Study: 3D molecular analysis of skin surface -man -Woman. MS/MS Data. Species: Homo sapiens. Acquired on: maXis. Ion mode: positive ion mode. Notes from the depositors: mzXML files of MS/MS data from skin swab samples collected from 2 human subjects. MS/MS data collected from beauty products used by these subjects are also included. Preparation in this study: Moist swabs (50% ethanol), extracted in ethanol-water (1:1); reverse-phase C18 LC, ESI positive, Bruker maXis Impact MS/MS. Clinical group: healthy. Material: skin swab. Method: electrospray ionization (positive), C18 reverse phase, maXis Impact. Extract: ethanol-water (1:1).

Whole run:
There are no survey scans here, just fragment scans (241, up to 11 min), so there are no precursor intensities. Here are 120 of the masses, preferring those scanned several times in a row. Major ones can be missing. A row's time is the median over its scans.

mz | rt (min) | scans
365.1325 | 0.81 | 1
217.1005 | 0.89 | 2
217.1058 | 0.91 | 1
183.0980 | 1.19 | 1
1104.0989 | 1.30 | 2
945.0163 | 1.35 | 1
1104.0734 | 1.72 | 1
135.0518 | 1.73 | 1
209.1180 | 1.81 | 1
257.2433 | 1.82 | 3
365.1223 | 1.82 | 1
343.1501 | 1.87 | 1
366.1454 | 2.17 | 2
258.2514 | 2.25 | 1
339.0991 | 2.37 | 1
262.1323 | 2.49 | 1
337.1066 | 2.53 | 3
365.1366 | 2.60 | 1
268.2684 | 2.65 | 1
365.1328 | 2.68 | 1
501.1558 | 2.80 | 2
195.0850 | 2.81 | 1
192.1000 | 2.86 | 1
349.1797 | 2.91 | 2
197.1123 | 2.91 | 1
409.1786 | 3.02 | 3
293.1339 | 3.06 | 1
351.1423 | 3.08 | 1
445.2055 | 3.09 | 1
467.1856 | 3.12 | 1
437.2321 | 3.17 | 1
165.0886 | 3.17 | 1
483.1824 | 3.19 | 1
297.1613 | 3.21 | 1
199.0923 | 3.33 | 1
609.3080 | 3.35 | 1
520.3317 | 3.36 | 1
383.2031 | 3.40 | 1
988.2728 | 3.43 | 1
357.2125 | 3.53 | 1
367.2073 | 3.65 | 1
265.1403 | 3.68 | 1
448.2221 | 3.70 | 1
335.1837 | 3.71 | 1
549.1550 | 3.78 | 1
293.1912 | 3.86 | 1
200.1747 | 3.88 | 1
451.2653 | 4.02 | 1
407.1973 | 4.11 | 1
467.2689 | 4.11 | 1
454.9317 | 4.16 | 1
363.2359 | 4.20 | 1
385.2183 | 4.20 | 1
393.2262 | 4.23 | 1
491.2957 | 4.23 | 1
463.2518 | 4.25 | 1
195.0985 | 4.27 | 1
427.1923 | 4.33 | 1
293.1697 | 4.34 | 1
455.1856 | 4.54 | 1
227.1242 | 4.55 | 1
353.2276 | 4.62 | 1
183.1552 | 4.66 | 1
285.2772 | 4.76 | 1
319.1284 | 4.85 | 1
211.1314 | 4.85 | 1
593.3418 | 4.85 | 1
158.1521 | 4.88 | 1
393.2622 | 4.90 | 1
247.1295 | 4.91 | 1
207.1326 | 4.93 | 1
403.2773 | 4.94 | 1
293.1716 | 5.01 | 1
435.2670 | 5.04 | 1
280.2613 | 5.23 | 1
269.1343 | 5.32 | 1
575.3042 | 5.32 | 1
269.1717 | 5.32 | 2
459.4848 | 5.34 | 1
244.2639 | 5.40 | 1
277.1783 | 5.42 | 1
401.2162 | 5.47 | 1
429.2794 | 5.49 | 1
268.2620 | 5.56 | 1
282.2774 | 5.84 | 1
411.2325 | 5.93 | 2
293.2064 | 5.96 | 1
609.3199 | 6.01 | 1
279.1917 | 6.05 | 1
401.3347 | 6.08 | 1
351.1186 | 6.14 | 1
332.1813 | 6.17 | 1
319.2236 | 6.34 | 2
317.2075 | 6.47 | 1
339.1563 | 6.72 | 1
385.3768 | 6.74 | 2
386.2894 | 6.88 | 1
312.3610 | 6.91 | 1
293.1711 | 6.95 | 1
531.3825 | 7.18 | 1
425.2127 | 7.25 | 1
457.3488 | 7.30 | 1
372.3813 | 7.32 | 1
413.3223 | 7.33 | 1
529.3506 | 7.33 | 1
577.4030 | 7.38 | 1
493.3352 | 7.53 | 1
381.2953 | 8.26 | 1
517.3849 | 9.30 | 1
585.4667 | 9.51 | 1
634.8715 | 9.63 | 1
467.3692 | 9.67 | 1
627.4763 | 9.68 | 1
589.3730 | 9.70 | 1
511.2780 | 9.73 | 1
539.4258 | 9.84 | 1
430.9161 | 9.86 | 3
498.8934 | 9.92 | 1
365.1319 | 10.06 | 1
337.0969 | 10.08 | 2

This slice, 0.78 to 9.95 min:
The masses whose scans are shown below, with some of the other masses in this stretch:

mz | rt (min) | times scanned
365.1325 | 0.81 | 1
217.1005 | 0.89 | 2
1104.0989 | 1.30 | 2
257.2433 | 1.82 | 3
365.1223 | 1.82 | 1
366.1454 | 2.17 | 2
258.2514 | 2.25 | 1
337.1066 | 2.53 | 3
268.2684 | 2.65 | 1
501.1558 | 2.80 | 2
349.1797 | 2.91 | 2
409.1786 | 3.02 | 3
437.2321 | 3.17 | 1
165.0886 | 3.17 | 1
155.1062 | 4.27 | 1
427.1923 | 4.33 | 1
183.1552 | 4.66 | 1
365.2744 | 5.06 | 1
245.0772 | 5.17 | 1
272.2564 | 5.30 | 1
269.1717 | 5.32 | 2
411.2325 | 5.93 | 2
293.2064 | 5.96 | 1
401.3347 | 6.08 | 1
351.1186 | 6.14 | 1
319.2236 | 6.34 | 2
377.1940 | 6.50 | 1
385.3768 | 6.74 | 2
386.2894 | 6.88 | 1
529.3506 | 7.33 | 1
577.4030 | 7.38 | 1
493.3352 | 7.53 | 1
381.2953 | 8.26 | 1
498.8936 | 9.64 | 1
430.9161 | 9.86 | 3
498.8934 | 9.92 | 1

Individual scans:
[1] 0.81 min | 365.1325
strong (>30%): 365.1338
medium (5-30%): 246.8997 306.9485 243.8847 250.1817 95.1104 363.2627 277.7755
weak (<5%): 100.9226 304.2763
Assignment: Ion formula probably C20H22NaO5+. This ion alone may not settle the call.

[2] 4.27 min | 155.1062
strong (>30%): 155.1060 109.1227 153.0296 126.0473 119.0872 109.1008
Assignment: Ion formula probably C9H15O2+.

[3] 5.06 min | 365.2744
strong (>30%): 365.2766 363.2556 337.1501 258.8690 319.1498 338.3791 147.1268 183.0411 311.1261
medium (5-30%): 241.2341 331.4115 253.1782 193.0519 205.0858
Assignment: Ion formula probably C19H38N2NaO3+. This ion alone may not settle the call.

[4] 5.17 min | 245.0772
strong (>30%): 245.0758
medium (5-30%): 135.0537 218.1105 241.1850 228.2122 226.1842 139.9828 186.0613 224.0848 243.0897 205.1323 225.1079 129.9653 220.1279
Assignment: Ion formula probably C12H14NaO4+. This ion alone may not settle the call. Some main peaks are unassigned, so the spectrum may be mixed.

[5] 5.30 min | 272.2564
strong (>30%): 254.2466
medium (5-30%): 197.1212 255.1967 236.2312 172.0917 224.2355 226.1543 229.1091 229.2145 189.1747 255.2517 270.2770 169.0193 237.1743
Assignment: Ion formula probably C16H34NO2+. This scan alone may not settle the call. Some main peaks are unassigned, so the spectrum may be mixed.

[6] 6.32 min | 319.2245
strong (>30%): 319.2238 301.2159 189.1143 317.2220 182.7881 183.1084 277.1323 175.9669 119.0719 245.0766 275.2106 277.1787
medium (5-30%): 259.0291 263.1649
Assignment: Ion formula probably C18H32NaO3+. This ion alone may not settle the call. Some main peaks are unassigned, so the spectrum may be mixed.

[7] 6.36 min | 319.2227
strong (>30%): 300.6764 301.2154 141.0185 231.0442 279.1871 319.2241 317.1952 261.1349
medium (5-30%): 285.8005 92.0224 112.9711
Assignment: Ion formula probably C18H32NaO3+. This ion alone may not settle the call. Some main peaks are unassigned, so the spectrum may be mixed.

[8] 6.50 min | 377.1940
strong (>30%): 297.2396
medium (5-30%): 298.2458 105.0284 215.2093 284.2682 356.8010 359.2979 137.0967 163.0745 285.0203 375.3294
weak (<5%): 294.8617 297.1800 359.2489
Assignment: [M+Na]+ of C16H34O6S; a weak lead is 2-(2-dodecoxyethoxy)ethyl hydrogen sulfate, CCCCCCCCCCCCOCCOCCOS(=O)(=O)O or something close to it.
Peaks:
  137.0967: C9H13O+
  297.2396: C16H34NaO3+ (SO3 lost)

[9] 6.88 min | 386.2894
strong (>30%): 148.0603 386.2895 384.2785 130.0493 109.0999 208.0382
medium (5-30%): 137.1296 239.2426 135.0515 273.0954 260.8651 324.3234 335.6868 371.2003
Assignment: Ion formula probably C21H40NO5+.

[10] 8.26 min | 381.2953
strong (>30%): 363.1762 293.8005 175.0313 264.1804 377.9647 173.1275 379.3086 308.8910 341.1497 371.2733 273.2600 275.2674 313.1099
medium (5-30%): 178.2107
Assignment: Ion formula probably C21H42NaO4+. This ion alone may not settle the call.

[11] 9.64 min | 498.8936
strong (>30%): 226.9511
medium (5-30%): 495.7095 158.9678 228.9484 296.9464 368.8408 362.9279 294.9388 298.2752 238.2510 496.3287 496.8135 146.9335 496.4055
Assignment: Reads as inorganic or metal-containing ion.

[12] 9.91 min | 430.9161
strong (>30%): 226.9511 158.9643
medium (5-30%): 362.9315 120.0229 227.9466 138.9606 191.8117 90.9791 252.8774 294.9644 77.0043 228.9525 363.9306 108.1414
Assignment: Reads as salt cluster ion.

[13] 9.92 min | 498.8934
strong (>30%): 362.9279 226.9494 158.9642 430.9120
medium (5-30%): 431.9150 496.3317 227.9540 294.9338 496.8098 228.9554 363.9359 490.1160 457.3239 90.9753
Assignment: Reads as inorganic or metal-containing ion.

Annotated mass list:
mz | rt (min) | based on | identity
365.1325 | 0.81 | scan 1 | tentatively C20H22NaO5+
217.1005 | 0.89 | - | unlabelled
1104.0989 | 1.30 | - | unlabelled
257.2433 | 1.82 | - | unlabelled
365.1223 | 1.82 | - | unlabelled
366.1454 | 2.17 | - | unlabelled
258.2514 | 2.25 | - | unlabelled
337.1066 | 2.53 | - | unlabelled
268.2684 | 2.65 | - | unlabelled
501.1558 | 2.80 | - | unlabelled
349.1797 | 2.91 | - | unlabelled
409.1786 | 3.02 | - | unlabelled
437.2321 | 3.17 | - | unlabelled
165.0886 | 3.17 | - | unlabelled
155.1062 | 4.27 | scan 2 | tentatively C9H15O2+
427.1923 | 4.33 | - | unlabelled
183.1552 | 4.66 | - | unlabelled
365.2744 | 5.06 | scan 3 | tentatively C19H38N2NaO3+
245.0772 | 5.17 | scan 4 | tentatively C12H14NaO4+ (the spectrum may be mixed)
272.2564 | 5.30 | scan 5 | tentatively C16H34NO2+ (the spectrum may be mixed)
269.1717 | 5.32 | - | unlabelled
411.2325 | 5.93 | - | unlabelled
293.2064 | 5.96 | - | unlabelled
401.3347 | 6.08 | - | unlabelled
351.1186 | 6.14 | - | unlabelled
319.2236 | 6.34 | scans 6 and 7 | tentatively C18H32NaO3+ (the spectrum may be mixed)
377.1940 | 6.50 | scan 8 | tentatively 2-(2-dodecoxyethoxy)ethyl hydrogen sulfate or an isomer, C16H34O6S [M+Na]+, usually a lab contaminant
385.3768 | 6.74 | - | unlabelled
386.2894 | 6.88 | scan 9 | tentatively C21H40NO5+
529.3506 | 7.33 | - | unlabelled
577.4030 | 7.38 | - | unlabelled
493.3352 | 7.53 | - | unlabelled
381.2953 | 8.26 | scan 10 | tentatively C21H42NaO4+
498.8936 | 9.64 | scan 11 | probably an inorganic or metal-containing ion
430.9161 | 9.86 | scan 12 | probably a salt cluster ion
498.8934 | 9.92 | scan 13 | probably an inorganic or metal-containing ion